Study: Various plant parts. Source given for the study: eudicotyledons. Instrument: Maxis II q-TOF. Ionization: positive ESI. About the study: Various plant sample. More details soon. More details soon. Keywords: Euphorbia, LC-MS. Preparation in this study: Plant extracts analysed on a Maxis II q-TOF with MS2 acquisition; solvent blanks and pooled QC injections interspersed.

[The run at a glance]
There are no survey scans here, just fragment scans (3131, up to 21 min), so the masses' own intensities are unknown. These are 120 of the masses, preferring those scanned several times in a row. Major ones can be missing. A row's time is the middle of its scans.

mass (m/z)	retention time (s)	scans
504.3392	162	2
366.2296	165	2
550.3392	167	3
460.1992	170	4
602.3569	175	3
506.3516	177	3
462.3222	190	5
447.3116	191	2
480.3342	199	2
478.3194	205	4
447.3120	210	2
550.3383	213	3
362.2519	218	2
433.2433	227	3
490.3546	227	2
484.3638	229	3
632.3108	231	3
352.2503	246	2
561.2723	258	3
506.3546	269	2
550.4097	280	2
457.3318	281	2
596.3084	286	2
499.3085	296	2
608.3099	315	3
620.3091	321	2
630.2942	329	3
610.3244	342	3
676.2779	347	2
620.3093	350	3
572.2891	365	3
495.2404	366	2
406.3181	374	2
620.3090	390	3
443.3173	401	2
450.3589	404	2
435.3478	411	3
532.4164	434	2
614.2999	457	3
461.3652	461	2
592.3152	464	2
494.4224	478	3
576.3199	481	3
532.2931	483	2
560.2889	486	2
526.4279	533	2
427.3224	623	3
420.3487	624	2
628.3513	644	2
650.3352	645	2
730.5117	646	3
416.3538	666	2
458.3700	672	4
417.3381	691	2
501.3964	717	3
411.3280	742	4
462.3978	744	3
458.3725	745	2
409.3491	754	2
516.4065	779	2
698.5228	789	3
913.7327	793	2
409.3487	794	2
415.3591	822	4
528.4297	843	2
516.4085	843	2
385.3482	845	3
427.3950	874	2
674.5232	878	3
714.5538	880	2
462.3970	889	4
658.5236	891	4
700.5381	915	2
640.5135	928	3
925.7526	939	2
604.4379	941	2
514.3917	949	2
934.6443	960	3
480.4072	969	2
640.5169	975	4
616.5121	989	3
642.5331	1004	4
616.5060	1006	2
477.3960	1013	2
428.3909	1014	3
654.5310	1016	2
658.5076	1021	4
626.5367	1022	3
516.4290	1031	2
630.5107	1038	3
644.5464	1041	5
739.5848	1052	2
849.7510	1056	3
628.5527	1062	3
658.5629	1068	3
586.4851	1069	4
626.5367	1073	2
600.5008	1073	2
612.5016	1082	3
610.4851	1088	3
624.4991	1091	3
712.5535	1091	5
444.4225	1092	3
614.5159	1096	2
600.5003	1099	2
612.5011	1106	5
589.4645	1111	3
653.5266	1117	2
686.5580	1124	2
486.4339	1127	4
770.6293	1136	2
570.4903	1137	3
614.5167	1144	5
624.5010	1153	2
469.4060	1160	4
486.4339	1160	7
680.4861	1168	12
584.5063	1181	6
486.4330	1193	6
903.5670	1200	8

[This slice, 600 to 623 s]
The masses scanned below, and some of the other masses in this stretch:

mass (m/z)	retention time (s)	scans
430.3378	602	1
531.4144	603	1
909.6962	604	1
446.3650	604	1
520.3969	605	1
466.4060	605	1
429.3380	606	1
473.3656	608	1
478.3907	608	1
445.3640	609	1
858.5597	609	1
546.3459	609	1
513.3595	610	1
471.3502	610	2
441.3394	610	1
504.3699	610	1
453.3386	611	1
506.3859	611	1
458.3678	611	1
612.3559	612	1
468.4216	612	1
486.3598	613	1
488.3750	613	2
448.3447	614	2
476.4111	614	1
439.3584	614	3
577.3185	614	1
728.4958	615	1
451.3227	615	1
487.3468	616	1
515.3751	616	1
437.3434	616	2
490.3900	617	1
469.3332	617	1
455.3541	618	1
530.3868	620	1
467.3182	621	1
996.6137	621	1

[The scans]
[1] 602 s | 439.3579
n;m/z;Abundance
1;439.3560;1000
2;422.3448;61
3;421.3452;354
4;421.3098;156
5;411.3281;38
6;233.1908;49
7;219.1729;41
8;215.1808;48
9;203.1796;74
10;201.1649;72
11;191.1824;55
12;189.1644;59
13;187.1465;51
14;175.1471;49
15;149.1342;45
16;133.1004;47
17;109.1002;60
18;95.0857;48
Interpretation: Composition C30H47O2+; not identified further. (p = 0.99). Likely class: Prenol lipids.
Peaks:
m/z 95.0857 C7H11+
m/z 109.1002 C8H13+
m/z 201.1649 C15H21+
m/z 233.1908 C16H25O+
m/z 411.3281 C28H43O2+ (C2H4 lost)
m/z 421.3452 C30H45O+ (H2O lost)
m/z 439.3560 C30H47O2+ precursor

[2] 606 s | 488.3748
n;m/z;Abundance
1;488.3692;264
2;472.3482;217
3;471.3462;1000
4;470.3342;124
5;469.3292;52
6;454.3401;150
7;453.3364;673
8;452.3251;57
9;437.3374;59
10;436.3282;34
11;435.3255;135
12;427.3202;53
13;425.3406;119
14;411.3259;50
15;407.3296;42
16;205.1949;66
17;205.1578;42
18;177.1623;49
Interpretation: Likely formula C30H46O4 ([M+NH4]+, ion C30H50NO4+). (p = 0.98).
Peaks:
m/z 205.1578 C14H21O+
m/z 205.1949 C15H25+
m/z 407.3296 C29H43O+
m/z 411.3259 C28H43O2+ (C2H7NO2 lost)
m/z 425.3406 C29H45O2+ (CH5NO2 lost)
m/z 427.3202 C28H43O3+ (C2H7NO lost)
m/z 435.3255 C30H43O2+ (2 H2O + NH3 lost)
m/z 453.3364 C30H45O3+ (H2O + NH3 lost)
m/z 471.3462 C30H47O4+ (NH3 lost)
m/z 488.3692 C30H50NO4+ precursor

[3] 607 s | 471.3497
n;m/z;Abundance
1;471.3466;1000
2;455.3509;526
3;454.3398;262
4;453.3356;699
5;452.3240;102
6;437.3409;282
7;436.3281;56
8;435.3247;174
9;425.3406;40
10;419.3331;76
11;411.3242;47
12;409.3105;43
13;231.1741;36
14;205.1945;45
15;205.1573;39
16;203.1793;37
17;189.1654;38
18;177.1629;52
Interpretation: Composition C30H47O4+; not identified further.

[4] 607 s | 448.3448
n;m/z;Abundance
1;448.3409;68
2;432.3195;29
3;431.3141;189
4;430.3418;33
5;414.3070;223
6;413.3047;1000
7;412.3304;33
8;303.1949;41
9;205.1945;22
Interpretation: Likely formula C27H42O4 ([M+NH4]+, ion C27H46NO4+). (p = 0.95).
Peaks:
m/z 303.1949 C19H27O3+ (C8H19NO lost)
m/z 413.3047 C27H41O3+ (H2O + NH3 lost)
m/z 431.3141 C27H43O4+ (NH3 lost)
m/z 448.3409 C27H46NO4+ precursor

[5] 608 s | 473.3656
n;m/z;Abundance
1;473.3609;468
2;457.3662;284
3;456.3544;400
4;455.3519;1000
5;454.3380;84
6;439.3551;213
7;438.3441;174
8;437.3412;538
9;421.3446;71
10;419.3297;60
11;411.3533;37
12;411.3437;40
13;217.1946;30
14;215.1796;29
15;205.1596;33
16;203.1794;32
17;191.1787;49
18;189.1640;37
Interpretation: Likely formula C30H48O4 ([M+H]+, ion C30H49O4+). A better scan would help confirm this. (p = 0.73).
Peaks:
m/z 419.3297 C30H43O+ (3 H2O lost)
m/z 437.3412 C30H45O2+ (2 H2O lost)
m/z 455.3519 C30H47O3+ (H2O lost)
m/z 473.3609 C30H49O4+ precursor

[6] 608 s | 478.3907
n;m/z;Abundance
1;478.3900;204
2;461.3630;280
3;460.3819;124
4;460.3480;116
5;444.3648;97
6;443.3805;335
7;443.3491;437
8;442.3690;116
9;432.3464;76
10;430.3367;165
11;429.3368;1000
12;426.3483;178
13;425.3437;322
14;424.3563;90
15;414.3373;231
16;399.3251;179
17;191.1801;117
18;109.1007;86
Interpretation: Composition C29H52NO4+; not identified further. (p = 0.98).
Peaks:
m/z 109.1007 C8H13+
m/z 399.3251 C27H43O2+
m/z 414.3373 C27H44NO2+
m/z 424.3563 C29H46NO+ (3 H2O lost)
m/z 425.3437 C29H45O2+ (2 H2O + NH3 lost)
m/z 426.3483 C29H46O2+•
m/z 429.3368 C28H45O3+
m/z 432.3464 C27H46NO3+ (C2H6O lost)
m/z 442.3690 C29H48NO2+ (2 H2O lost)
m/z 461.3630 C29H49O4+ (NH3 lost)
m/z 478.3900 C29H52NO4+ precursor

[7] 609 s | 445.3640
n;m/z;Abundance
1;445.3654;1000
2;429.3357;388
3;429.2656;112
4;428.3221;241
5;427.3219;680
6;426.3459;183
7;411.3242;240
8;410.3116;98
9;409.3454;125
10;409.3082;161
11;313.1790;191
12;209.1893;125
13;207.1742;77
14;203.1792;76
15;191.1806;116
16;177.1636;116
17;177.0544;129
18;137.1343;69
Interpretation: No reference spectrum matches. No formula scored well.

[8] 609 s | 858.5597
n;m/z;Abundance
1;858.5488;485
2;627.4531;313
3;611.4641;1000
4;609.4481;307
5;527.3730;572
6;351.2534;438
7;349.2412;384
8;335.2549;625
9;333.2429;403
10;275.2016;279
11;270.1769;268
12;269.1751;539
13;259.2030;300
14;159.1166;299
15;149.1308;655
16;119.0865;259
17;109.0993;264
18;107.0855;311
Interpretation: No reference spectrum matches. No formula scored well. Low-mass fragments fit 159.1166 C12H15+, 119.0865 C9H11+, 107.0855 C8H11+.

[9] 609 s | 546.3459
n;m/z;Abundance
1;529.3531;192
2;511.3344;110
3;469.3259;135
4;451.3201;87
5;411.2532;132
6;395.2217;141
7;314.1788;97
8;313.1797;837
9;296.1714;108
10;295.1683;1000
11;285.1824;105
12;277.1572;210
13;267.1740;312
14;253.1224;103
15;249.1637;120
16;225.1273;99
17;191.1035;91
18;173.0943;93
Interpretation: Ion formula probably C31H48NO7+. (p = 0.59).
Peaks:
m/z 225.1273 C16H17O+
m/z 249.1637 C19H21+
m/z 253.1224 C17H17O2+
m/z 267.1740 C19H23O+
m/z 277.1572 C20H21O+
m/z 295.1683 C20H23O2+
m/z 313.1797 C20H25O3+
m/z 411.2532 C26H35O4+ (C5H13NO3 lost)
m/z 451.3201 C30H43O3+ (CH5NO4 lost)

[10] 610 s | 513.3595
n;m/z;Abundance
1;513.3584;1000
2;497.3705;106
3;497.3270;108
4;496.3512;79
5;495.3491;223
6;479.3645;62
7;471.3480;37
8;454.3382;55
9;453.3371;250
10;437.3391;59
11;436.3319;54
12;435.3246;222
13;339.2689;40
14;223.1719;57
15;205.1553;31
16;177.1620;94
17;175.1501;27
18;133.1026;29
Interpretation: Composition C32H49O5+; not identified further. (p = 0.99).
Peaks:
m/z 339.2689 C24H35O+ (C8H14O4 lost)
m/z 435.3246 C30H43O2+ (C2H6O3 lost)
m/z 436.3319 C30H44O2+•
m/z 437.3391 C30H45O2+ (C2H4O3 lost)
m/z 453.3371 C30H45O3+ (C2H4O2 lost)
m/z 471.3480 C30H47O4+ (C2H2O lost)
m/z 495.3491 C32H47O4+ (H2O lost)
m/z 497.3270 C31H45O5+ (CH4 lost)
m/z 513.3584 C32H49O5+ precursor

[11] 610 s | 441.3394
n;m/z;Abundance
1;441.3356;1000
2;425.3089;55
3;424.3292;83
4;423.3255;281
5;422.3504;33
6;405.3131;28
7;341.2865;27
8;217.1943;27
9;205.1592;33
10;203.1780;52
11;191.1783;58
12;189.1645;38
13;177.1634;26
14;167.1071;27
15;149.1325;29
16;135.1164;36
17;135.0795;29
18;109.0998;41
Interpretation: Ion formula probably C29H45O3+. (p = 0.88).
Peaks:
m/z 135.0795 C9H11O+
m/z 167.1071 C10H15O2+
m/z 177.1634 C13H21+
m/z 205.1592 C14H21O+
m/z 217.1943 C16H25+
m/z 405.3131 C29H41O+ (2 H2O lost)
m/z 423.3255 C29H43O2+ (H2O lost)
m/z 441.3356 C29H45O3+ precursor

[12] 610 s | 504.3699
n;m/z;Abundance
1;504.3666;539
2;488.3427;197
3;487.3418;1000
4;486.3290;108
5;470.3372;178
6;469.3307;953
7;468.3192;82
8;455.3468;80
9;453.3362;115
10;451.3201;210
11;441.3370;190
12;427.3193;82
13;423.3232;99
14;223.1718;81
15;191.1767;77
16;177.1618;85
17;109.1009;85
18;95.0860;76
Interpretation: Composition C30H50NO5+; not identified further. (p = 0.99).
Peaks:
m/z 95.0860 C7H11+
m/z 109.1009 C8H13+
m/z 423.3232 C29H43O2+
m/z 427.3193 C28H43O3+ (C2H7NO2 lost)
m/z 441.3370 C29H45O3+ (CH5NO2 lost)
m/z 451.3201 C30H43O3+ (2 H2O + NH3 lost)
m/z 469.3307 C30H45O4+ (H2O + NH3 lost)
m/z 470.3372 C30H46O4+•
m/z 487.3418 C30H47O5+ (NH3 lost)
m/z 504.3666 C30H50NO5+ precursor

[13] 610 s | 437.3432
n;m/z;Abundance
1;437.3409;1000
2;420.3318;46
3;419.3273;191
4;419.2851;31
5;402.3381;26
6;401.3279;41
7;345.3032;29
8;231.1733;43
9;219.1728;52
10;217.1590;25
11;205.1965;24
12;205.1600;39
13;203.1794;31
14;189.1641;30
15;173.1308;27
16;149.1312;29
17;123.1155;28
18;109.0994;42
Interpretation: Ion formula probably C30H45O2+.

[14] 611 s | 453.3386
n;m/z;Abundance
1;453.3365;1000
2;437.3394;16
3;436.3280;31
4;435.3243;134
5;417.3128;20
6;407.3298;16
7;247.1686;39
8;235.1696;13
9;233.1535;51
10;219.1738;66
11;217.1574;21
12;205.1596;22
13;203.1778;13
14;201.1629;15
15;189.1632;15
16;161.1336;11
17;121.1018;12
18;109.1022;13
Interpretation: Composition C30H45O3+; not identified further. (p = 0.99).
Peaks:
m/z 201.1629 C15H21+
m/z 205.1596 C14H21O+
m/z 217.1574 C15H21O+
m/z 219.1738 C15H23O+
m/z 233.1535 C15H21O2+
m/z 235.1696 C15H23O2+
m/z 247.1686 C16H23O2+
m/z 407.3298 C29H43O+ (CH2O2 lost)
m/z 417.3128 C30H41O+ (2 H2O lost)
m/z 435.3243 C30H43O2+ (H2O lost)
m/z 453.3365 C30H45O3+ precursor

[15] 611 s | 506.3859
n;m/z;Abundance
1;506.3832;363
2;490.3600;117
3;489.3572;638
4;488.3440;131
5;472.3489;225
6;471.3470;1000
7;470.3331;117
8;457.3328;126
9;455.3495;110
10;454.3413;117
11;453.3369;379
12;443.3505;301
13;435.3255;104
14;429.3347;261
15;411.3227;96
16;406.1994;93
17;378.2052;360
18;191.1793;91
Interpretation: Ion formula probably C30H52NO5+. (p = 0.75).
Peaks:
m/z 429.3347 C28H45O3+ (C2H7NO2 lost)
m/z 435.3255 C30H43O2+
m/z 443.3505 C29H47O3+ (CH5NO2 lost)
m/z 453.3369 C30H45O3+ (2 H2O + NH3 lost)
m/z 457.3328 C29H45O4+
m/z 471.3470 C30H47O4+ (H2O + NH3 lost)
m/z 489.3572 C30H49O5+ (NH3 lost)
m/z 506.3832 C30H52NO5+ precursor

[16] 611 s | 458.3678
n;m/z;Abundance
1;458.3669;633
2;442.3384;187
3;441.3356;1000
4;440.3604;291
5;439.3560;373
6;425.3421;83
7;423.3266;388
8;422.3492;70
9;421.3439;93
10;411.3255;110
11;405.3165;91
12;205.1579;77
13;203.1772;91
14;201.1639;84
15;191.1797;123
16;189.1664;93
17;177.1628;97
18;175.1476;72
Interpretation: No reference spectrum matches. No formula scored well.

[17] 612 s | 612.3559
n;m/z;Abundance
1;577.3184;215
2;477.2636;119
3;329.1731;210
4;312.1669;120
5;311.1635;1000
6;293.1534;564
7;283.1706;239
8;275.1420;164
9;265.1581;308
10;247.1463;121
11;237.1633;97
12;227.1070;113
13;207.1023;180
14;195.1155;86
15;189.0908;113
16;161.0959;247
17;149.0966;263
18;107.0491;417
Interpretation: Likely formula C35H46O8 ([M+NH4]+, ion C35H50NO8+). (p = 0.98).
Peaks:
m/z 107.0491 C7H7O+
m/z 149.0966 C10H13O+
m/z 161.0959 C11H13O+
m/z 189.0908 C12H13O2+
m/z 207.1023 C12H15O3+
m/z 227.1070 C15H15O2+
m/z 237.1633 C18H21+
m/z 265.1581 C19H21O+
m/z 275.1420 C20H19O+
m/z 283.1706 C19H23O2+
m/z 293.1534 C20H21O2+
m/z 311.1635 C20H23O3+
m/z 329.1731 C20H25O4+
m/z 477.2636 C30H37O5+ (C5H13NO3 lost)
m/z 577.3184 C35H45O7+ (H2O + NH3 lost)

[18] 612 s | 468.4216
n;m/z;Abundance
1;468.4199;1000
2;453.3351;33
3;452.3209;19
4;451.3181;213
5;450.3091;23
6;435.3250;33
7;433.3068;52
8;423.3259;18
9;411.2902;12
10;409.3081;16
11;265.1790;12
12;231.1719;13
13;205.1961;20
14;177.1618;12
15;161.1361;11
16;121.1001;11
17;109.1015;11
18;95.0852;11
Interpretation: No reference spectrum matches. No formula scored well. Low-mass fragments fit 109.1015 C8H13+, 95.0852 C7H11+.

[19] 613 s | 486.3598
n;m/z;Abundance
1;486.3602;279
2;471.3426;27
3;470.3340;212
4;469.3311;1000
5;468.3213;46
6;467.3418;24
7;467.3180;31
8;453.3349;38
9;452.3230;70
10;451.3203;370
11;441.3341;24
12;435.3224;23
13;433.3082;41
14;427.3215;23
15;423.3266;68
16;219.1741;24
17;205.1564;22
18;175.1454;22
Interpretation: Likely formula C30H44O4 ([M+NH4]+, ion C30H48NO4+). (p = 0.94).
Peaks:
m/z 423.3266 C29H43O2+ (CH5NO2 lost)
m/z 433.3082 C30H41O2+ (2 H2O + NH3 lost)
m/z 451.3203 C30H43O3+ (H2O + NH3 lost)
m/z 469.3311 C30H45O4+ (NH3 lost)
m/z 486.3602 C30H48NO4+ precursor

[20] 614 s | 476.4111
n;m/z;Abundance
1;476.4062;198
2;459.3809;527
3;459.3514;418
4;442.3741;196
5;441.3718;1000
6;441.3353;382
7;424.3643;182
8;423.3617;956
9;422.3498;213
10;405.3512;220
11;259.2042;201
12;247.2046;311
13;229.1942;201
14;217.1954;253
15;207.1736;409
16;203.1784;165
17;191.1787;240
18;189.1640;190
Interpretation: Composition C30H54NO3+; not identified further. (p = 0.98).
Peaks:
m/z 207.1736 C14H23O+
m/z 217.1954 C16H25+
m/z 229.1942 C17H25+
m/z 247.2046 C17H27O+
m/z 259.2042 C18H27O+
m/z 405.3512 C30H45+
m/z 423.3617 C30H47O+ (2 H2O + NH3 lost)
m/z 441.3718 C30H49O2+ (H2O + NH3 lost)
m/z 459.3809 C30H51O3+ (NH3 lost)
m/z 476.4062 C30H54NO3+ precursor

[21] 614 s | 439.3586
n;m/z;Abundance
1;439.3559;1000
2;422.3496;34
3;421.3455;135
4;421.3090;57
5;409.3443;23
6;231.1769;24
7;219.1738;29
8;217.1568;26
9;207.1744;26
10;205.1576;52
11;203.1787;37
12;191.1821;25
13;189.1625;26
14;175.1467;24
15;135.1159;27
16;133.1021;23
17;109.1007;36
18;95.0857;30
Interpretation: Composition C30H47O2+; not identified further. (p = 0.99). Likely class: Prenol lipids.
Peaks:
m/z 95.0857 C7H11+
m/z 109.1007 C8H13+
m/z 205.1576 C14H21O+
m/z 207.1744 C14H23O+
m/z 219.1738 C15H23O+
m/z 409.3443 C29H45O+ (CH2O lost)
m/z 421.3455 C30H45O+ (H2O lost)
m/z 439.3559 C30H47O2+ precursor

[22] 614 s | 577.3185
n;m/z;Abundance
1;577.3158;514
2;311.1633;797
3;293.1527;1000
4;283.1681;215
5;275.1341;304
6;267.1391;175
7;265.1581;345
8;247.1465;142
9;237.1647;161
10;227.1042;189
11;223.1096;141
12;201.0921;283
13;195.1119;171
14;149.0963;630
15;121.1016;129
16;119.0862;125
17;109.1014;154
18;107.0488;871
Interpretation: Elutes with scan 17, and the two masses fit one molecule, C35H46O8, as [M+NH4]+ there and [M+H-H2O]+ here. Tentatively CC=C(C)C(=O)OCC1(C)C2CC(C)C34C=C(C)C(OC(=O)C=CC=CC=CCCC)C3(O)C(O)C(CO)=CC(C4=O)C21 or a related isomer (C35H46O8, [M+H-H2O]+). (p = 0.50).
Peaks:
m/z 107.0488 C7H7O+
m/z 109.1014 C8H13+
m/z 119.0862 C9H11+
m/z 149.0963 C10H13O+
m/z 201.0921 C13H13O2+
m/z 237.1647 C18H21+
m/z 265.1581 C19H21O+
m/z 267.1391 C18H19O2+
m/z 283.1681 C19H23O2+
m/z 293.1527 C20H21O2+
m/z 311.1633 C20H23O3+
m/z 577.3158 C35H45O7+ precursor

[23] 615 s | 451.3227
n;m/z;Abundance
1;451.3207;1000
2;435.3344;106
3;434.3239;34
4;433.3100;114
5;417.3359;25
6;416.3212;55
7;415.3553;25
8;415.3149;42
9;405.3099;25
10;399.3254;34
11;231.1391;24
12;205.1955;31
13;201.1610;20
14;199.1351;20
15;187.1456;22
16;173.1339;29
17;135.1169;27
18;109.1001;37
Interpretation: Composition C30H43O3+; not identified further.

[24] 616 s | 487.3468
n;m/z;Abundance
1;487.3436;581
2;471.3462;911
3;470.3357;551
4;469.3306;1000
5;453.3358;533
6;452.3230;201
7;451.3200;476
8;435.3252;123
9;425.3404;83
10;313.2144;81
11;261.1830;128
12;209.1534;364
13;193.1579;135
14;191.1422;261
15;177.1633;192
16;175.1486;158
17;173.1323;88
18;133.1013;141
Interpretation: Composition C30H47O5+; not identified further. (p = 0.91).
Peaks:
m/z 173.1323 C13H17+
m/z 177.1633 C13H21+
m/z 191.1422 C13H19O+
m/z 193.1579 C13H21O+
m/z 209.1534 C13H21O2+
m/z 313.2144 C21H29O2+ (C9H18O3 lost)
m/z 425.3404 C29H45O2+ (CH2O3 lost)
m/z 451.3200 C30H43O3+ (2 H2O lost)
m/z 469.3306 C30H45O4+ (H2O lost)
m/z 487.3436 C30H47O5+ precursor

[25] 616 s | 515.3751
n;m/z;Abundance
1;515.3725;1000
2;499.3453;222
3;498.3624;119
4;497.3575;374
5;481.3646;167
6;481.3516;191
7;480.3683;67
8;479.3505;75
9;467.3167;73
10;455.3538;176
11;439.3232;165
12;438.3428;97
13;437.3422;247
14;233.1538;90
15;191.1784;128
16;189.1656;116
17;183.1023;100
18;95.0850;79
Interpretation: Ion formula probably C32H51O5+.

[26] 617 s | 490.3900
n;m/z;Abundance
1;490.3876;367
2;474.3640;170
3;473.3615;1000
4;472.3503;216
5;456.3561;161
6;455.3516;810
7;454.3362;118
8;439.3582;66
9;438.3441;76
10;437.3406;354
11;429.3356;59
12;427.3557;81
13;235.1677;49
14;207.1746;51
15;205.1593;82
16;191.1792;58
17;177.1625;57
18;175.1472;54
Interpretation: Likely formula C30H48O4 ([M+NH4]+, ion C30H52NO4+). (p = 0.98).
Peaks:
m/z 205.1593 C14H21O+
m/z 207.1746 C14H23O+
m/z 427.3557 C29H47O2+ (CH5NO2 lost)
m/z 429.3356 C28H45O3+ (C2H7NO lost)
m/z 437.3406 C30H45O2+ (2 H2O + NH3 lost)
m/z 455.3516 C30H47O3+ (H2O + NH3 lost)
m/z 473.3615 C30H49O4+ (NH3 lost)
m/z 490.3876 C30H52NO4+ precursor

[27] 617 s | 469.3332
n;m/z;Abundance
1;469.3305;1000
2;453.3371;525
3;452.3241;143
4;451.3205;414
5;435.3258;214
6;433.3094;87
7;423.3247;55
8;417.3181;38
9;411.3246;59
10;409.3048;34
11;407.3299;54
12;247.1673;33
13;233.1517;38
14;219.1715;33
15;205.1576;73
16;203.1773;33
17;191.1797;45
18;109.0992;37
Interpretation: Composition C30H45O4+; not identified further.

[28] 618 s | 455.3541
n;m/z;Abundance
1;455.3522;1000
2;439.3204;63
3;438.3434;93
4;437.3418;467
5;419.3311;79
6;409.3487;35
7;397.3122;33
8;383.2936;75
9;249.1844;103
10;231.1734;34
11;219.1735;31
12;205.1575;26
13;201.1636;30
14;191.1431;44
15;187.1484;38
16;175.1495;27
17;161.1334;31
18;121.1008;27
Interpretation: Composition C30H47O3+; not identified further. (p = 1.00).
Peaks:
m/z 187.1484 C14H19+
m/z 191.1431 C13H19O+
m/z 201.1636 C15H21+
m/z 205.1575 C14H21O+
m/z 219.1735 C15H23O+
m/z 231.1734 C16H23O+
m/z 249.1844 C16H25O2+
m/z 383.2936 C26H39O2+ (C4H8O lost)
m/z 397.3122 C27H41O2+ (C3H6O lost)
m/z 409.3487 C29H45O+ (CH2O2 lost)
m/z 419.3311 C30H43O+ (2 H2O lost)
m/z 437.3418 C30H45O2+ (H2O lost)
m/z 439.3204 C29H43O3+ (CH4 lost)
m/z 455.3522 C30H47O3+ precursor

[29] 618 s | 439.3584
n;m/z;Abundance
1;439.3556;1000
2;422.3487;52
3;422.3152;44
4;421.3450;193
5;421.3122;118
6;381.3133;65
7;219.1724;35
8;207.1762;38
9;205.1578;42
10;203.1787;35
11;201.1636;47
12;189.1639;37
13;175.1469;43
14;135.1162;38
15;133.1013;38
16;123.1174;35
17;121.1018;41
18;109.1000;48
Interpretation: Composition C30H47O2+; not identified further. (p = 0.99).
Peaks:
m/z 201.1636 C15H21+
m/z 205.1578 C14H21O+
m/z 381.3133 C27H41O+ (C3H6O lost)
m/z 421.3450 C30H45O+ (H2O lost)
m/z 439.3556 C30H47O2+ precursor

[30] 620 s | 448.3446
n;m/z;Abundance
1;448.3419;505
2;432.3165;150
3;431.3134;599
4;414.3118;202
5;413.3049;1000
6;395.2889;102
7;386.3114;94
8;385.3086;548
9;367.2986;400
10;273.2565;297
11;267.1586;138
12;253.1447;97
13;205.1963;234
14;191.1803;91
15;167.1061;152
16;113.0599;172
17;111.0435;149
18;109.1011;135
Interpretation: Composition C27H46NO4+; not identified further. (p = 1.00).
Peaks:
m/z 109.1011 C8H13+
m/z 111.0435 C6H7O2+
m/z 113.0599 C6H9O2+
m/z 167.1061 C10H15O2+
m/z 205.1963 C15H25+
m/z 253.1447 C14H21O4+ (C13H25N lost)
m/z 267.1586 C15H23O4+ (C12H23N lost)
m/z 273.2565 C20H33+ (C7H13NO4 lost)
m/z 367.2986 C26H39O+
m/z 385.3086 C26H41O2+ (CH5NO2 lost)
m/z 413.3049 C27H41O3+ (H2O + NH3 lost)
m/z 414.3118 C27H42O3+•
m/z 431.3134 C27H43O4+ (NH3 lost)
m/z 448.3419 C27H46NO4+ precursor

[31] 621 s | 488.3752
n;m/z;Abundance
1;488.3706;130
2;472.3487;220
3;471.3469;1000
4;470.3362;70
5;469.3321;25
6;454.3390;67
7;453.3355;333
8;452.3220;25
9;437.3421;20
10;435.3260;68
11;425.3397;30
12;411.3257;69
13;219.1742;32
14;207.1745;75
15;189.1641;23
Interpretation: Composition C30H50NO4+; not identified further. (p = 1.00).
Peaks:
m/z 207.1745 C14H23O+
m/z 411.3257 C28H43O2+ (C2H7NO2 lost)
m/z 435.3260 C30H43O2+ (2 H2O + NH3 lost)
m/z 453.3355 C30H45O3+ (H2O + NH3 lost)
m/z 471.3469 C30H47O4+ (NH3 lost)
m/z 488.3706 C30H50NO4+ precursor

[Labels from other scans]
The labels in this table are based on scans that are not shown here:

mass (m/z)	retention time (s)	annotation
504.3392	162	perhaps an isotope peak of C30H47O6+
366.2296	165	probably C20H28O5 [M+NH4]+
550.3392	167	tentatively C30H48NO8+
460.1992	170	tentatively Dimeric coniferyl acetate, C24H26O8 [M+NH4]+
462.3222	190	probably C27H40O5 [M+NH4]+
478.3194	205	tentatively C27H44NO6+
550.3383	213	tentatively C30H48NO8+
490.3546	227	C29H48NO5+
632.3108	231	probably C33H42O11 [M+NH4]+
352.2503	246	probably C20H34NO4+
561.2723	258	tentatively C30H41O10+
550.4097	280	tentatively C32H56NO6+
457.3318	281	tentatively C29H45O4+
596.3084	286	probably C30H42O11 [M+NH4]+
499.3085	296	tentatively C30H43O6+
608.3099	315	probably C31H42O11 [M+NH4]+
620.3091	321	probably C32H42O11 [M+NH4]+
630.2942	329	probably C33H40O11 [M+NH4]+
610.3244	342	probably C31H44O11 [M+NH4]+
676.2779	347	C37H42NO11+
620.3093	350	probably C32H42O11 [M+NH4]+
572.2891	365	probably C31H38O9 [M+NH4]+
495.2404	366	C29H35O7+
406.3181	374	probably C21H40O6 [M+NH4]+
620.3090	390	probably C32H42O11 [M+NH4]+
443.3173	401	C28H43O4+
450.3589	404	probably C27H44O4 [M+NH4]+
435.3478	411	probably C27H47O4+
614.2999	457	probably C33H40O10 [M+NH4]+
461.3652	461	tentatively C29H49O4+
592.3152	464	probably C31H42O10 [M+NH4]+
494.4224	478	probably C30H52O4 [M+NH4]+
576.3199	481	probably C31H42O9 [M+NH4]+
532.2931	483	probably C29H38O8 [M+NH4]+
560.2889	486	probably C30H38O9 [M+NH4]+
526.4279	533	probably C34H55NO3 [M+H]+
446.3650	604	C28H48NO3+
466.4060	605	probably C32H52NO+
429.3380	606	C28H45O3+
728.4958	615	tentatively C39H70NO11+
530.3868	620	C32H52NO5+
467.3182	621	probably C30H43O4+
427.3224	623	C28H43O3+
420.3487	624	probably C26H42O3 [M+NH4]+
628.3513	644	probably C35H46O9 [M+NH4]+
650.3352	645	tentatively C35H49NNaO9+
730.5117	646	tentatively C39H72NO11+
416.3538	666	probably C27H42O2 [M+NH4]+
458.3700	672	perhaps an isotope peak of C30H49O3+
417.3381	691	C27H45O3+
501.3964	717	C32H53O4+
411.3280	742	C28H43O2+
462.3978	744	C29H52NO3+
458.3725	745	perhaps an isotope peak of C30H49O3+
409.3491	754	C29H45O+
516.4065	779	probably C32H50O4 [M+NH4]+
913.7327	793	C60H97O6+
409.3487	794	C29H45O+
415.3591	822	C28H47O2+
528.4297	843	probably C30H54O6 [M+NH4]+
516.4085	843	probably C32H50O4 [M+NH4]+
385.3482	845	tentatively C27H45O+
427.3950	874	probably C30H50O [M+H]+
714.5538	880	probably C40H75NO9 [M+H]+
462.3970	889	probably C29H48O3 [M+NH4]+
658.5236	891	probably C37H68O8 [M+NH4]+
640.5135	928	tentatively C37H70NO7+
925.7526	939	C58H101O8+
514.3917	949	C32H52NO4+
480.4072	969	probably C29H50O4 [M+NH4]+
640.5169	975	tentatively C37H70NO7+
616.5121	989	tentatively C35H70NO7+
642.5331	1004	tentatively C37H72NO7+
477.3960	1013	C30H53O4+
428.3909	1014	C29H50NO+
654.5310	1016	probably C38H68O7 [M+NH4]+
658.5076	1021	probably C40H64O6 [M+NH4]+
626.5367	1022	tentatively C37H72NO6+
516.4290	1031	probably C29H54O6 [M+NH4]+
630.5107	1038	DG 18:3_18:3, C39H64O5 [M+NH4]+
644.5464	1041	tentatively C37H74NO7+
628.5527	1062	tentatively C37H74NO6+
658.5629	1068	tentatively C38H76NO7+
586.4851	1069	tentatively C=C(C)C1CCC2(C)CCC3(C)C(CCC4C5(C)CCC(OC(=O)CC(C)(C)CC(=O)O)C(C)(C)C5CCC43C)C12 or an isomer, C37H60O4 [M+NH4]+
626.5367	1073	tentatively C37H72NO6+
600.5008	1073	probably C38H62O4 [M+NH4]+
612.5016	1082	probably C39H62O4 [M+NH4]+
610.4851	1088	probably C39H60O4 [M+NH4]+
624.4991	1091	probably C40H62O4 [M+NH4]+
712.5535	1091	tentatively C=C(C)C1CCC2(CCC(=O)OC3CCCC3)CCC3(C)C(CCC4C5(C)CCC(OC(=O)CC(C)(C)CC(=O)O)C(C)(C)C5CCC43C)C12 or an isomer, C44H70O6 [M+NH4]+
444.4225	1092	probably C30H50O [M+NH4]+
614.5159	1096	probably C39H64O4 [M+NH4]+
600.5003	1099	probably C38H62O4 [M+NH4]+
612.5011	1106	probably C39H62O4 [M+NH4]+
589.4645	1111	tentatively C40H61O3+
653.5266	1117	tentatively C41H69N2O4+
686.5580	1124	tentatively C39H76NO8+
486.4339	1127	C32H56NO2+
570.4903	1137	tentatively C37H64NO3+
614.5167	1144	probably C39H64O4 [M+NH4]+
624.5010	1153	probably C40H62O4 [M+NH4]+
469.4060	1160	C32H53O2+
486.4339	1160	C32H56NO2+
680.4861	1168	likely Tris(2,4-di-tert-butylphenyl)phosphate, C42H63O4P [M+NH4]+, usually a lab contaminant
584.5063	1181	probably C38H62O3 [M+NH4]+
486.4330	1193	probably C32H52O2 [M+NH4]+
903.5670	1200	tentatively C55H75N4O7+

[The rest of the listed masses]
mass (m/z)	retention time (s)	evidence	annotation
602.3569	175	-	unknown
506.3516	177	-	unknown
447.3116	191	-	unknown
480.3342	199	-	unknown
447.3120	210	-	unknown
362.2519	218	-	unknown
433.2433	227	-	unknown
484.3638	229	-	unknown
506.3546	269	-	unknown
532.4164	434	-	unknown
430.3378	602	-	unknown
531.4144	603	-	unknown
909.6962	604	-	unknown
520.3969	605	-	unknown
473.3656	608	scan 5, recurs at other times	probably C30H48O4 [M+H]+ (perhaps background, or a peak's tail)
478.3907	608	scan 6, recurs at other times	C29H52NO4+ (perhaps background, or a peak's tail)
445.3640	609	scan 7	unknown
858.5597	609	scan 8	unknown
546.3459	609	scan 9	tentatively C31H48NO7+
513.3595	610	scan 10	C32H49O5+
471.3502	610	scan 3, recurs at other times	probably C30H47O4+ (perhaps background, or a peak's tail)
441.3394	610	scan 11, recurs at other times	tentatively C29H45O3+ (perhaps background, or a peak's tail)
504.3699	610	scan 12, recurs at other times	C30H50NO5+ (perhaps background, or a peak's tail)
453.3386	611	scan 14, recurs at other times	C30H45O3+ (perhaps background, or a peak's tail)
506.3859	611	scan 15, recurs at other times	tentatively C30H52NO5+ (perhaps background, or a peak's tail)
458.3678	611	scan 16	unknown
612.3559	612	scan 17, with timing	probably [M+NH4]+ of the molecule that gives 577.3185 (C35H46O8)
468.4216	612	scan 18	unknown
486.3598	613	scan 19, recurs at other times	probably C30H44O4 [M+NH4]+ (perhaps background, or a peak's tail)
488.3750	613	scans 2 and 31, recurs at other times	probably C30H46O4 [M+NH4]+ (perhaps background, or a peak's tail)
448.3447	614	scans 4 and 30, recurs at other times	probably C27H42O4 [M+NH4]+ (perhaps background, or a peak's tail)
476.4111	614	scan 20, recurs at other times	C30H54NO3+ (perhaps background, or a peak's tail)
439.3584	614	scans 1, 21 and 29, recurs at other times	C30H47O2+ (perhaps background, or a peak's tail)
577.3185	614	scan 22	tentatively CC=C(C)C(=O)OCC1(C)C2CC(C)C34C=C(C)C(OC(=O)C=CC=CC=CCCC)C3(O)C(O)C(CO)=CC(C4=O)C21 or an isomer, C35H46O8 [M+H-H2O]+
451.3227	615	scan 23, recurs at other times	probably C30H43O3+ (perhaps background, or a peak's tail)
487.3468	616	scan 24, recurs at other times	C30H47O5+ (perhaps background, or a peak's tail)
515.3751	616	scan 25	tentatively C32H51O5+
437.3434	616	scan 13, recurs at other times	tentatively C30H45O2+ (perhaps background, or a peak's tail)
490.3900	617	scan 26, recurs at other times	probably C30H48O4 [M+NH4]+ (perhaps background, or a peak's tail)
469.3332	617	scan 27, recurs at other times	probably C30H45O4+ (perhaps background, or a peak's tail)
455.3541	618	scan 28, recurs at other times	C30H47O3+ (perhaps background, or a peak's tail)
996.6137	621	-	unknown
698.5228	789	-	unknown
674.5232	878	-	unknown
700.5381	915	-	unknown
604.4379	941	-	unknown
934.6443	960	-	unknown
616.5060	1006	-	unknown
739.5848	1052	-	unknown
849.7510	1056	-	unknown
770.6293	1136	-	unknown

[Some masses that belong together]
- At 614 s, 2 masses probably come from one molecule, tentatively CC=C(C)C(=O)OCC1(C)C2CC(C)C34C=C(C)C(OC(=O)C=CC=CC=CCCC)C3(O)C(O)C(CO)=CC(C4=O)C21 or an isomer (C35H46O8): 577.3185 [M+H-H2O]+ and 612.3559 [M+NH4]+.